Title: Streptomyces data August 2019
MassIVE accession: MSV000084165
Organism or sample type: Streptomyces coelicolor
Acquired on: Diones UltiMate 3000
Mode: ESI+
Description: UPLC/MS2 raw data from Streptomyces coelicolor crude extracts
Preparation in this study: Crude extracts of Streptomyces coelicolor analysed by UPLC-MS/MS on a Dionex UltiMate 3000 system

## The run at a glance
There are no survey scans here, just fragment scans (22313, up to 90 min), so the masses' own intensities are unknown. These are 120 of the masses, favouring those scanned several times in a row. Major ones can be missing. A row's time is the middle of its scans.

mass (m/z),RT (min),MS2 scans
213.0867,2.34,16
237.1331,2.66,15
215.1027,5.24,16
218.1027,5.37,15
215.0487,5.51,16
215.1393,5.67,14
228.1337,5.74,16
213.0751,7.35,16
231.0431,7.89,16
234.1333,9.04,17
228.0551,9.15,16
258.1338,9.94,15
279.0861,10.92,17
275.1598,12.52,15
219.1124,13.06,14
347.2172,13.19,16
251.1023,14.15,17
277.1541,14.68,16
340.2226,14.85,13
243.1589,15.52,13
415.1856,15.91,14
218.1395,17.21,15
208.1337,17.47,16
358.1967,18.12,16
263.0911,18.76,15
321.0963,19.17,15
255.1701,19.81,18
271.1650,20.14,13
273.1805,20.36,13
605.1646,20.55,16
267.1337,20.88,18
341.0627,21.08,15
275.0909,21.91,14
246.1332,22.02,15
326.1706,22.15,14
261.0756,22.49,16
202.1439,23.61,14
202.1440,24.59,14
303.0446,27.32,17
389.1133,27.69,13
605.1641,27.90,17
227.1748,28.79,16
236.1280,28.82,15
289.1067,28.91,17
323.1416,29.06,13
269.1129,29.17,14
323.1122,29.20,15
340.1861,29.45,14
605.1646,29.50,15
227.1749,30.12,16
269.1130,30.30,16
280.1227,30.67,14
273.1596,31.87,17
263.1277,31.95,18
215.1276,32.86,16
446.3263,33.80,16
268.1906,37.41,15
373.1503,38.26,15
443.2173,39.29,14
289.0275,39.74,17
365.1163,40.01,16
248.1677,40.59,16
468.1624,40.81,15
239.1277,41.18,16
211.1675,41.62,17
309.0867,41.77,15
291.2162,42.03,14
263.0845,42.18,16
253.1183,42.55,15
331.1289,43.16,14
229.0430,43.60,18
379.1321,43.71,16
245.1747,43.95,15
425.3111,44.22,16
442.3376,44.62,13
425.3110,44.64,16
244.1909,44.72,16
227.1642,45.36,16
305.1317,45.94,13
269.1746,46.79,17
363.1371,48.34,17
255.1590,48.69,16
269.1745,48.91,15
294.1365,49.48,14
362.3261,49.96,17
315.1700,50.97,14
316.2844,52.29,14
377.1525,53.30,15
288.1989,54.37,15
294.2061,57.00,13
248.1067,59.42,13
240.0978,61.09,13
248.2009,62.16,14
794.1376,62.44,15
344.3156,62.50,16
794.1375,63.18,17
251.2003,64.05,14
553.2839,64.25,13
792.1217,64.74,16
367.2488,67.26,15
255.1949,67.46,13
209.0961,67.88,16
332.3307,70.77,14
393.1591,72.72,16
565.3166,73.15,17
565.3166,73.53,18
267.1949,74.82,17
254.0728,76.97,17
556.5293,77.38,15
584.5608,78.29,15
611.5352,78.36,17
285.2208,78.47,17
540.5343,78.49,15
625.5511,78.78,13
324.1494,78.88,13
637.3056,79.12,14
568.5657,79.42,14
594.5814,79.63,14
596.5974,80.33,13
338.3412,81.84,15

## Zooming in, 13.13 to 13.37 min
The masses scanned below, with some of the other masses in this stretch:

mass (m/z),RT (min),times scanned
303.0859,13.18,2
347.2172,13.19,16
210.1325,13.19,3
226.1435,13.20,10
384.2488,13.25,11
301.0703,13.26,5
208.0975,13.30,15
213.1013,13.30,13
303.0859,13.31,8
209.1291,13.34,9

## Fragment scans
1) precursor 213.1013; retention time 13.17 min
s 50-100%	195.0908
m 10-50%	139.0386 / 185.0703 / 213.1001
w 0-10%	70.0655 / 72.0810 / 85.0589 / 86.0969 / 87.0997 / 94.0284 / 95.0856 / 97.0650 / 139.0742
C13H13N2O+; most likely C13H12N2O as [M+H]+. No structure assigned. (p = 0.96).
Possible structures for C13H12N2O [M+H]+ (probability):
Cordysinin C, CC(O)c1nccc2c1[nH]c1ccccc12: 0.16
2-(9H-beta-Carbolin-1-yl)ethanol, OCCc1nccc2c1[nH]c1ccccc12: 0.05
1-(9H-pyrido[3,4-b]indol-3-yl)ethanol, CC(O)c1cc2c(cn1)[nH]c1ccccc12: 0.03
none of these: 0.76
Assigned peaks:
213.1001 = C13H13N2O+ (precursor)
195.0908 = C13H11N2+ (loss of H2O)
185.0703 = C11H9N2O+ (loss of C2H4)

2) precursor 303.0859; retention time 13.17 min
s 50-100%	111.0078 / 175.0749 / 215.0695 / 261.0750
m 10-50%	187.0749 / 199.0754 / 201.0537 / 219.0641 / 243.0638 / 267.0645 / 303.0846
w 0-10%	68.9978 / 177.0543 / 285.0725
C16H15O6+; most likely C16H14O6 as [M+H]+. No structure assigned. (p = 0.98).
Possible structures for C16H14O6 [M+H]+ (probability):
CC1(O)CC(=O)c2c(Cc3cc(O)cc(=O)o3)cccc2O1: 0.26
Mutactin, Cc1cc(O)c2c(c1-c1cc(=O)cc(O)o1)CC(O)CC2=O: 0.11
CC1(O)CC(=O)c2c(O)cccc2C1c1cc(O)cc(=O)o1: 0.11
none of these: 0.52
Assigned peaks:
303.0846 = C16H15O6+ (precursor)
267.0645 = C16H11O4+ (loss of 2 H2O)
261.0750 = C14H13O5+ (loss of C2H2O)
243.0638 = C14H11O4+ (loss of C2H4O2)
219.0641 = C12H11O4+ (loss of C4H4O2)
215.0695 = C13H11O3+ (loss of C3H4O3)
201.0537 = C12H9O3+ (loss of C4H6O3)
199.0754 = C13H11O2+ (loss of C3H4O4)
187.0749 = C12H11O2+ (loss of C4H4O4)
177.0543 = C10H9O3+ (loss of C6H6O3)
175.0749 = C11H11O2+ (loss of C5H4O4)
111.0078 = C5H3O3+ (loss of C11H12O3)
68.9978 = C3HO2+

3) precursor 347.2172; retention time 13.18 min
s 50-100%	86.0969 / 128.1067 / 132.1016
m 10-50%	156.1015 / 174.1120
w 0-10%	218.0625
Ion formula C16H31N2O6+; adduct and structure open. (p = 1.00).
Assigned peaks:
174.1120 = C8H16NO3+ (loss of C8H15NO3)
156.1015 = C8H14NO2+ (loss of C8H17NO4)
132.1016 = C6H14NO2+
128.1067 = C7H14NO+
86.0969 = C5H12N+

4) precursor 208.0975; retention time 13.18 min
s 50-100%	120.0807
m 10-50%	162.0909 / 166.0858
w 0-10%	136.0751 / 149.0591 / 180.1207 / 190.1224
[M+H]+ of N-acetylphenylalanine (C11H13NO3); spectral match. CC(=O)NC(Cc1ccccc1)C(=O)O.
Assigned peaks:
166.0858 = C9H12NO2+ (loss of C2H2O)
162.0909 = C10H12NO+ (loss of CH2O2)
149.0591 = C9H9O2+ (*C(Cc1ccccc1)C(=O)O)
120.0807 = C8H10N+ phenylalanine immonium

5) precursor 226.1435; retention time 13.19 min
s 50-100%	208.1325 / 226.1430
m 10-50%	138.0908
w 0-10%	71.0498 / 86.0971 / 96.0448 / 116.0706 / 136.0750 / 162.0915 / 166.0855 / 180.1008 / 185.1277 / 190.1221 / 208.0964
C12H20NO3+; most likely C12H19NO3 as [M+H]+. No structure assigned. (p = 0.97).
Assigned peaks:
226.1430 = C12H20NO3+ (precursor)
208.1325 = C12H18NO2+ (loss of H2O)
190.1221 = C12H16NO+ (loss of 2 H2O)
180.1008 = C10H14NO2+ (loss of C2H6O)
166.0855 = C9H12NO2+ (loss of C3H8O)
138.0908 = C8H12NO+ (loss of C4H8O2)
71.0498 = C4H7O+ (loss of C8H13NO2)

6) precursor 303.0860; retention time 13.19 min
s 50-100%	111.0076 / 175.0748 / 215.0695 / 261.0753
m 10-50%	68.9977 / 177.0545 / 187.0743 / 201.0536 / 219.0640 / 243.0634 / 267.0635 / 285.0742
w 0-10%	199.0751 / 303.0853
C16H15O6+; most likely C16H14O6 as [M+H]+. No structure assigned. (p = 0.98).
Possible structures for C16H14O6 [M+H]+ (probability):
CC1(O)CC(=O)c2c(Cc3cc(O)cc(=O)o3)cccc2O1: 0.26
Mutactin, Cc1cc(O)c2c(c1-c1cc(=O)cc(O)o1)CC(O)CC2=O: 0.11
CC1(O)CC(=O)c2c(O)cccc2C1c1cc(O)cc(=O)o1: 0.11
none of these: 0.52
Assigned peaks:
303.0853 = C16H15O6+ (precursor)
285.0742 = C16H13O5+ (loss of H2O)
267.0635 = C16H11O4+ (loss of 2 H2O)
261.0753 = C14H13O5+ (loss of C2H2O)
243.0634 = C14H11O4+ (loss of C2H4O2)
219.0640 = C12H11O4+ (loss of C4H4O2)
215.0695 = C13H11O3+ (loss of C3H4O3)
201.0536 = C12H9O3+ (loss of C4H6O3)
199.0751 = C13H11O2+ (loss of C3H4O4)
187.0743 = C12H11O2+ (loss of C4H4O4)
177.0545 = C10H9O3+ (loss of C6H6O3)
175.0748 = C11H11O2+ (loss of C5H4O4)
111.0076 = C5H3O3+ (loss of C11H12O3)
68.9977 = C3HO2+

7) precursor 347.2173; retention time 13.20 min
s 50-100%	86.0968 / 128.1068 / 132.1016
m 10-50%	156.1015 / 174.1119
Ion formula C16H31N2O6+; adduct and structure open. (p = 1.00).
Assigned peaks:
174.1119 = C8H16NO3+ (loss of C8H15NO3)
156.1015 = C8H14NO2+ (loss of C8H17NO4)
132.1016 = C6H14NO2+
128.1068 = C7H14NO+
86.0968 = C5H12N+

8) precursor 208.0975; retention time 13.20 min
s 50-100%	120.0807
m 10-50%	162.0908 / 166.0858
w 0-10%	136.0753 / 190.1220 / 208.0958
Putatively N-acetylphenylalanine (C11H13NO3, [M+H]+): CC(=O)NC(Cc1ccccc1)C(=O)O.
Assigned peaks:
208.0958 = C11H14NO3+ (precursor)
166.0858 = C9H12NO2+ (loss of C2H2O)
162.0908 = C10H12NO+ (loss of CH2O2)
120.0807 = C8H10N+ phenylalanine immonium

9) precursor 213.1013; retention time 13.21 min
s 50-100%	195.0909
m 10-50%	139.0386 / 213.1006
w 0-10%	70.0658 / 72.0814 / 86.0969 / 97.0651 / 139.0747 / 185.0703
C13H13N2O+; most likely C13H12N2O as [M+H]+. No structure assigned. (p = 0.97).
Possible structures for C13H12N2O [M+H]+ (probability):
Cordysinin C, CC(O)c1nccc2c1[nH]c1ccccc12: 0.17
2-(9H-beta-Carbolin-1-yl)ethanol, OCCc1nccc2c1[nH]c1ccccc12: 0.05
1-(9H-pyrido[3,4-b]indol-3-yl)ethanol, CC(O)c1cc2c(cn1)[nH]c1ccccc12: 0.03
none of these: 0.75
Assigned peaks:
213.1006 = C13H13N2O+ (precursor)
195.0909 = C13H11N2+ (loss of H2O)
185.0703 = C11H9N2O+ (loss of C2H4)

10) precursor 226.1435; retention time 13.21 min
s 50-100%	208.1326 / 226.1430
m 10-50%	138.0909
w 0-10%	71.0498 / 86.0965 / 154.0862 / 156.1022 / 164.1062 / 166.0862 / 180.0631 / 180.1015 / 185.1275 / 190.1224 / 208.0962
C12H20NO3+; most likely C12H19NO3 as [M+H]+. No structure assigned. (p = 0.96).
Assigned peaks:
226.1430 = C12H20NO3+ (precursor)
208.1326 = C12H18NO2+ (loss of H2O)
190.1224 = C12H16NO+ (loss of 2 H2O)
180.1015 = C10H14NO2+ (loss of C2H6O)
166.0862 = C9H12NO2+ (loss of C3H8O)
138.0909 = C8H12NO+ (loss of C4H8O2)
71.0498 = C4H7O+ (loss of C8H13NO2)

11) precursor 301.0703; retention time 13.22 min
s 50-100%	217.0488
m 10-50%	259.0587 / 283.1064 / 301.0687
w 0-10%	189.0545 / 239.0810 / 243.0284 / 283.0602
Ion formula C16H13O6+; adduct and structure open. (p = 1.00).
Assigned peaks:
301.0687 = C16H13O6+ (precursor)
283.0602 = C16H11O5+ (loss of H2O)
259.0587 = C14H11O5+ (loss of C2H2O)
243.0284 = C13H7O5+ (loss of C3H6O)
217.0488 = C12H9O4+ (loss of C4H4O2)
189.0545 = C11H9O3+ (loss of C5H4O3)

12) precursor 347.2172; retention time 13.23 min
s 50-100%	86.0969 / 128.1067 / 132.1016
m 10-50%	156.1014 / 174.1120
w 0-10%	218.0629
Ion formula C16H31N2O6+; adduct and structure open. (p = 1.00).
Assigned peaks:
174.1120 = C8H16NO3+ (loss of C8H15NO3)
156.1014 = C8H14NO2+ (loss of C8H17NO4)
132.1016 = C6H14NO2+
128.1067 = C7H14NO+
86.0969 = C5H12N+

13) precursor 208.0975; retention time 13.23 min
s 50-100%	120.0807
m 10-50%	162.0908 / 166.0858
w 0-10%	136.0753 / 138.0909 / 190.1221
N-acetylphenylalanine, C11H13NO3, [M+H]+, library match (level 2). SMILES OC(=O)C(Cc1ccccc1)NC(C)=O.
Assigned peaks:
166.0858 = C9H12NO2+ (loss of C2H2O)
162.0908 = C10H12NO+ (loss of CH2O2)
120.0807 = C8H10N+ phenylalanine immonium

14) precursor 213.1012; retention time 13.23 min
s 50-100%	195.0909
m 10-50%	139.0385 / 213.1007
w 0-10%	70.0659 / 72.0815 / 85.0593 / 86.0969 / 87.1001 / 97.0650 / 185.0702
C13H13N2O+; most likely C13H12N2O as [M+H]+. No structure assigned. (p = 0.97).
Possible structures for C13H12N2O [M+H]+ (probability):
Cordysinin C, CC(O)c1nccc2c1[nH]c1ccccc12: 0.16
2-(9H-beta-Carbolin-1-yl)ethanol, OCCc1nccc2c1[nH]c1ccccc12: 0.05
1-(9H-pyrido[3,4-b]indol-3-yl)ethanol, CC(O)c1cc2c(cn1)[nH]c1ccccc12: 0.03
none of these: 0.76
Assigned peaks:
213.1007 = C13H13N2O+ (precursor)
195.0909 = C13H11N2+ (loss of H2O)
185.0702 = C11H9N2O+ (loss of C2H4)

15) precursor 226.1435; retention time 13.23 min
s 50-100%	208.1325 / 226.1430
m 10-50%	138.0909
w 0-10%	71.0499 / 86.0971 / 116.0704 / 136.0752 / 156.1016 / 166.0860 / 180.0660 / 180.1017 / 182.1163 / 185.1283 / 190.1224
C12H20NO3+; most likely C12H19NO3 as [M+H]+. No structure assigned. (p = 0.97).
Assigned peaks:
226.1430 = C12H20NO3+ (precursor)
208.1325 = C12H18NO2+ (loss of H2O)
190.1224 = C12H16NO+ (loss of 2 H2O)
180.1017 = C10H14NO2+ (loss of C2H6O)
166.0860 = C9H12NO2+ (loss of C3H8O)
138.0909 = C8H12NO+ (loss of C4H8O2)
116.0704 = C5H10NO2+ (loss of C7H10O)
71.0499 = C4H7O+ (loss of C8H13NO2)

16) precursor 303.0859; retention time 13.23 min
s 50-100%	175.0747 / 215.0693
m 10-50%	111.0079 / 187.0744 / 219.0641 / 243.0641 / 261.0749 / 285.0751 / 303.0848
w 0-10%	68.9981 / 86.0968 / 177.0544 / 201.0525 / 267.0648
C16H15O6+; most likely C16H14O6 as [M+H]+. No structure assigned. (p = 0.98).
Possible structures for C16H14O6 [M+H]+ (probability):
CC1(O)CC(=O)c2c(Cc3cc(O)cc(=O)o3)cccc2O1: 0.26
Mutactin, Cc1cc(O)c2c(c1-c1cc(=O)cc(O)o1)CC(O)CC2=O: 0.11
CC1(O)CC(=O)c2c(O)cccc2C1c1cc(O)cc(=O)o1: 0.11
none of these: 0.52
Assigned peaks:
303.0848 = C16H15O6+ (precursor)
285.0751 = C16H13O5+ (loss of H2O)
267.0648 = C16H11O4+ (loss of 2 H2O)
261.0749 = C14H13O5+ (loss of C2H2O)
243.0641 = C14H11O4+ (loss of C2H4O2)
219.0641 = C12H11O4+ (loss of C4H4O2)
215.0693 = C13H11O3+ (loss of C3H4O3)
187.0744 = C12H11O2+ (loss of C4H4O4)
177.0544 = C10H9O3+ (loss of C6H6O3)
175.0747 = C11H11O2+ (loss of C5H4O4)
111.0079 = C5H3O3+ (loss of C11H12O3)

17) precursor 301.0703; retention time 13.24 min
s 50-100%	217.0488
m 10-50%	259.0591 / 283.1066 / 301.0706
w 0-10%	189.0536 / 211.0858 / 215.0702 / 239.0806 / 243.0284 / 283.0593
Ion formula C16H13O6+; adduct and structure open. (p = 1.00).
Assigned peaks:
301.0706 = C16H13O6+ (precursor)
283.0593 = C16H11O5+ (loss of H2O)
259.0591 = C14H11O5+ (loss of C2H2O)
243.0284 = C13H7O5+ (loss of C3H6O)
217.0488 = C12H9O4+ (loss of C4H4O2)
189.0536 = C11H9O3+ (loss of C5H4O3)

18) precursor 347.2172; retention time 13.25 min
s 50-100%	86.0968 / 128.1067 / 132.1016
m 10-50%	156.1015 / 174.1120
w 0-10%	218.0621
Ion formula C16H31N2O6+; adduct and structure open. (p = 1.00).
Assigned peaks:
174.1120 = C8H16NO3+ (loss of C8H15NO3)
156.1015 = C8H14NO2+ (loss of C8H17NO4)
132.1016 = C6H14NO2+
128.1067 = C7H14NO+
86.0968 = C5H12N+

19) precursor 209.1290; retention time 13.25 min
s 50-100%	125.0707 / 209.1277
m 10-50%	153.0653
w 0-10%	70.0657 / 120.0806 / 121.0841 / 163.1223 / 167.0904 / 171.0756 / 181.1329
Ion formula C11H17N2O2+; adduct and structure open. (p = 0.99).
Assigned peaks:
209.1277 = C11H17N2O2+ (precursor)
153.0653 = C7H9N2O2+ (loss of C4H8)
125.0707 = C6H9N2O+ (loss of C5H8O)
120.0806 = C8H10N+ (loss of C3H7NO2)
70.0657 = C4H8N+ (loss of C7H9NO2)

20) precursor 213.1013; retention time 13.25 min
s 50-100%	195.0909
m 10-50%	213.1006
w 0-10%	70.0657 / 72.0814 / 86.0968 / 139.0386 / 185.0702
C13H13N2O+; most likely C13H12N2O as [M+H]+. No structure assigned. (p = 0.73).
Assigned peaks:
213.1006 = C13H13N2O+ (precursor)
195.0909 = C13H11N2+ (loss of H2O)
185.0702 = C11H9N2O+ (loss of C2H4)

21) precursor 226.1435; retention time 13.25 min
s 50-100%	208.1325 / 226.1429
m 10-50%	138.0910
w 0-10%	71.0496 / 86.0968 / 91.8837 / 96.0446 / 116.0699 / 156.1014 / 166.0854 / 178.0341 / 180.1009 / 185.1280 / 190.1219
C12H20NO3+; most likely C12H19NO3 as [M+H]+. No structure assigned. (p = 0.97).
Assigned peaks:
226.1429 = C12H20NO3+ (precursor)
208.1325 = C12H18NO2+ (loss of H2O)
190.1219 = C12H16NO+ (loss of 2 H2O)
166.0854 = C9H12NO2+ (loss of C3H8O)
138.0910 = C8H12NO+ (loss of C4H8O2)
86.0968 = C5H12N+ (loss of C7H8O3)
71.0496 = C4H7O+ (loss of C8H13NO2)

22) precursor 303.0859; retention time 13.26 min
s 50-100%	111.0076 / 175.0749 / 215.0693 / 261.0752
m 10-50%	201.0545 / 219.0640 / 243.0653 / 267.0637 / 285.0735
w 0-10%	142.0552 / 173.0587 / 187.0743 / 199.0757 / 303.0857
C16H15O6+; most likely C16H14O6 as [M+H]+. No structure assigned. (p = 0.97).
Possible structures for C16H14O6 [M+H]+ (probability):
CC1(O)CC(=O)c2c(Cc3cc(O)cc(=O)o3)cccc2O1: 0.26
Mutactin, Cc1cc(O)c2c(c1-c1cc(=O)cc(O)o1)CC(O)CC2=O: 0.11
CC1(O)CC(=O)c2c(O)cccc2C1c1cc(O)cc(=O)o1: 0.11
none of these: 0.52
Assigned peaks:
303.0857 = C16H15O6+ (precursor)
285.0735 = C16H13O5+ (loss of H2O)
267.0637 = C16H11O4+ (loss of 2 H2O)
261.0752 = C14H13O5+ (loss of C2H2O)
243.0653 = C14H11O4+ (loss of C2H4O2)
219.0640 = C12H11O4+ (loss of C4H4O2)
215.0693 = C13H11O3+ (loss of C3H4O3)
201.0545 = C12H9O3+ (loss of C4H6O3)
199.0757 = C13H11O2+ (loss of C3H4O4)
187.0743 = C12H11O2+ (loss of C4H4O4)
175.0749 = C11H11O2+ (loss of C5H4O4)
173.0587 = C11H9O2+ (loss of C5H6O4)
111.0076 = C5H3O3+ (loss of C11H12O3)

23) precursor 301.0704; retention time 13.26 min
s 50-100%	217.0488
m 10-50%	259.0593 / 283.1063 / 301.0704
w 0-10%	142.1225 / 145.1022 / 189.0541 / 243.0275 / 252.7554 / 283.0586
Ion formula C16H13O6+; adduct and structure open. (p = 1.00).
Assigned peaks:
301.0704 = C16H13O6+ (precursor)
283.0586 = C16H11O5+ (loss of H2O)
259.0593 = C14H11O5+ (loss of C2H2O)
217.0488 = C12H9O4+ (loss of C4H4O2)
189.0541 = C11H9O3+ (loss of C5H4O3)

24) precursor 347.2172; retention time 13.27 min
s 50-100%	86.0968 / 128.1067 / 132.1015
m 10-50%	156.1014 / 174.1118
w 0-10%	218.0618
Ion formula C16H31N2O6+; adduct and structure open. (p = 1.00).
Assigned peaks:
174.1118 = C8H16NO3+ (loss of C8H15NO3)
156.1014 = C8H14NO2+ (loss of C8H17NO4)
132.1015 = C6H14NO2+
128.1067 = C7H14NO+
86.0968 = C5H12N+

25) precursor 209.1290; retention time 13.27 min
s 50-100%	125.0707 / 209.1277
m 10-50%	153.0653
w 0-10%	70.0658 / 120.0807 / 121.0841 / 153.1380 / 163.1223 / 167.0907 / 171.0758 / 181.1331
Ion formula C11H17N2O2+; adduct and structure open. (p = 0.99).
Assigned peaks:
209.1277 = C11H17N2O2+ (precursor)
181.1331 = C10H17N2O+ (loss of CO)
153.0653 = C7H9N2O2+ (loss of C4H8)
125.0707 = C6H9N2O+ (loss of C5H8O)
120.0807 = C8H10N+ (loss of C3H7NO2)
70.0658 = C4H8N+ (loss of C7H9NO2)

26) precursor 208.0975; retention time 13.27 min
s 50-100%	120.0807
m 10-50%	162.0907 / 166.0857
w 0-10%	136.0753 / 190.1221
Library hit: N-acetylphenylalanine; C11H13NO3; [M+H]+; CC(=O)NC(Cc1ccccc1)C(=O)O.
Assigned peaks:
166.0857 = C9H12NO2+ (loss of C2H2O)
162.0907 = C10H12NO+ (loss of CH2O2)
120.0807 = C8H10N+ phenylalanine immonium

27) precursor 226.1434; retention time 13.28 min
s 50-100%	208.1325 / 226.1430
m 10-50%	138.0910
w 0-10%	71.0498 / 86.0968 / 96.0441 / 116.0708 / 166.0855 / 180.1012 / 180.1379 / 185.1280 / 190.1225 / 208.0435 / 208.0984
C12H20NO3+; most likely C12H19NO3 as [M+H]+. No structure assigned. (p = 0.97).
Assigned peaks:
226.1430 = C12H20NO3+ (precursor)
208.1325 = C12H18NO2+ (loss of H2O)
190.1225 = C12H16NO+ (loss of 2 H2O)
166.0855 = C9H12NO2+ (loss of C3H8O)
138.0910 = C8H12NO+ (loss of C4H8O2)
116.0708 = C5H10NO2+ (loss of C7H10O)
86.0968 = C5H12N+ (loss of C7H8O3)
71.0498 = C4H7O+ (loss of C8H13NO2)

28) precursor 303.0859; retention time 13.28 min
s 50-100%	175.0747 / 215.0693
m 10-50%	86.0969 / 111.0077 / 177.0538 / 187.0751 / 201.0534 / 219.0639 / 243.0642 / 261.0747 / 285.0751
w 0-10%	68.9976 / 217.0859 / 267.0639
Best formula C16H14O6 as [M+H]+; not identified further.
Assigned peaks:
285.0751 = C16H13O5+ (loss of H2O)
267.0639 = C16H11O4+ (loss of 2 H2O)
261.0747 = C14H13O5+ (loss of C2H2O)
243.0642 = C14H11O4+ (loss of C2H4O2)
219.0639 = C12H11O4+ (loss of C4H4O2)
217.0859 = C13H13O3+ (loss of C3H2O3)
215.0693 = C13H11O3+ (loss of C3H4O3)
201.0534 = C12H9O3+ (loss of C4H6O3)
187.0751 = C12H11O2+ (loss of C4H4O4)
177.0538 = C10H9O3+ (loss of C6H6O3)
175.0747 = C11H11O2+ (loss of C5H4O4)
111.0077 = C5H3O3+ (loss of C11H12O3)
68.9976 = C3HO2+

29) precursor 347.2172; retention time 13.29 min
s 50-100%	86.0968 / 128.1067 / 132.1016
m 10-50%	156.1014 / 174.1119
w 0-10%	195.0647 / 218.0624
Ion formula C16H31N2O6+; adduct and structure open. (p = 1.00).
Assigned peaks:
174.1119 = C8H16NO3+ (loss of C8H15NO3)
156.1014 = C8H14NO2+ (loss of C8H17NO4)
132.1016 = C6H14NO2+
128.1067 = C7H14NO+
86.0968 = C5H12N+

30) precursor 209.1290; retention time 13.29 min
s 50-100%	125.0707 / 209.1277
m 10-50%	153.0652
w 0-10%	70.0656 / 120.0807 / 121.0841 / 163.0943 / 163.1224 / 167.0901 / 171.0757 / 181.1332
Ion formula C11H17N2O2+; adduct and structure open. (p = 0.99).
Assigned peaks:
209.1277 = C11H17N2O2+ (precursor)
181.1332 = C10H17N2O+ (loss of CO)
153.0652 = C7H9N2O2+ (loss of C4H8)
125.0707 = C6H9N2O+ (loss of C5H8O)
120.0807 = C8H10N+ (loss of C3H7NO2)
70.0656 = C4H8N+ (loss of C7H9NO2)

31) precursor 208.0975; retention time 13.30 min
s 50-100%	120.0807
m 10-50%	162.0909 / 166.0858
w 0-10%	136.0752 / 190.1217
[M+H]+ of N-acetylphenylalanine (C11H13NO3); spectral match. CC(=O)NC(Cc1ccccc1)C(=O)O.
Assigned peaks:
166.0858 = C9H12NO2+ (loss of C2H2O)
162.0909 = C10H12NO+ (loss of CH2O2)
120.0807 = C8H10N+ phenylalanine immonium

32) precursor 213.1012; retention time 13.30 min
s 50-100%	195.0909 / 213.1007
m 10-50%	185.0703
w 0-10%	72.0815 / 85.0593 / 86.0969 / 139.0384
C13H13N2O+; most likely C13H12N2O as [M+H]+. No structure assigned. (p = 0.98).
Possible structures for C13H12N2O [M+H]+ (probability):
Cordysinin C, CC(O)c1nccc2c1[nH]c1ccccc12: 0.17
2-(9H-beta-Carbolin-1-yl)ethanol, OCCc1nccc2c1[nH]c1ccccc12: 0.05
1-(9H-pyrido[3,4-b]indol-3-yl)ethanol, CC(O)c1cc2c(cn1)[nH]c1ccccc12: 0.03
none of these: 0.75
Assigned peaks:
213.1007 = C13H13N2O+ (precursor)
195.0909 = C13H11N2+ (loss of H2O)
185.0703 = C11H9N2O+ (loss of C2H4)

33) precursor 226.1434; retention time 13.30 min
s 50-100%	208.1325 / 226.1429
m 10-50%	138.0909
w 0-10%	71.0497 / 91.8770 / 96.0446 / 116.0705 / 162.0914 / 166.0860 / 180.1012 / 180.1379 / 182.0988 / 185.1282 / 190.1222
C12H20NO3+; most likely C12H19NO3 as [M+H]+. No structure assigned. (p = 0.97).
Assigned peaks:
226.1429 = C12H20NO3+ (precursor)
208.1325 = C12H18NO2+ (loss of H2O)
190.1222 = C12H16NO+ (loss of 2 H2O)
166.0860 = C9H12NO2+ (loss of C3H8O)
138.0909 = C8H12NO+ (loss of C4H8O2)
116.0705 = C5H10NO2+ (loss of C7H10O)
71.0497 = C4H7O+ (loss of C8H13NO2)

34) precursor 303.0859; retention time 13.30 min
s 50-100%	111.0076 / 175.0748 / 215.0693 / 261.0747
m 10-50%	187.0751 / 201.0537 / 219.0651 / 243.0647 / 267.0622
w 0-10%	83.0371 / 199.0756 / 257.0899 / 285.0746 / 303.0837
C16H15O6+; most likely C16H14O6 as [M+H]+. No structure assigned. (p = 0.98).
Possible structures for C16H14O6 [M+H]+ (probability):
CC1(O)CC(=O)c2c(Cc3cc(O)cc(=O)o3)cccc2O1: 0.26
Mutactin, Cc1cc(O)c2c(c1-c1cc(=O)cc(O)o1)CC(O)CC2=O: 0.11
CC1(O)CC(=O)c2c(O)cccc2C1c1cc(O)cc(=O)o1: 0.11
none of these: 0.52
Assigned peaks:
303.0837 = C16H15O6+ (precursor)
285.0746 = C16H13O5+ (loss of H2O)
261.0747 = C14H13O5+ (loss of C2H2O)
243.0647 = C14H11O4+ (loss of C2H4O2)
219.0651 = C12H11O4+ (loss of C4H4O2)
215.0693 = C13H11O3+ (loss of C3H4O3)
201.0537 = C12H9O3+ (loss of C4H6O3)
199.0756 = C13H11O2+ (loss of C3H4O4)
187.0751 = C12H11O2+ (loss of C4H4O4)
175.0748 = C11H11O2+ (loss of C5H4O4)
111.0076 = C5H3O3+ (loss of C11H12O3)

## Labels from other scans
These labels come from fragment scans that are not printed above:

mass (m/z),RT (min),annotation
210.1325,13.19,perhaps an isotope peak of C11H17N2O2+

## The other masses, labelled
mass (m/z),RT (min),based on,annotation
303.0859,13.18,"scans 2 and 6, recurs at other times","probably C16H14O6 [M+H]+ (perhaps background, or a peak's tail)"
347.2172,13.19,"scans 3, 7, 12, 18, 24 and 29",C16H31N2O6+
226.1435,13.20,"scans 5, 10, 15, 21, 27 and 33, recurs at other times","probably C12H19NO3 [M+H]+ (perhaps background, or a peak's tail)"
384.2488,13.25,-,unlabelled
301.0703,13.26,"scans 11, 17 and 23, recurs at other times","C16H13O6+ (perhaps background, or a peak's tail)"
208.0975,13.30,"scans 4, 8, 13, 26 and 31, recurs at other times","putatively N-acetylphenylalanine, C11H13NO3 [M+H]+ (perhaps background, or a peak's tail)"
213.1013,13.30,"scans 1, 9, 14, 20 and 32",probably C13H12N2O [M+H]+
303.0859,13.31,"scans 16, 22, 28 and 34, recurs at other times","probably C16H14O6 [M+H]+ (perhaps background, or a peak's tail)"
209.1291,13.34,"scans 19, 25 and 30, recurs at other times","C11H17N2O2+ (perhaps background, or a peak's tail)"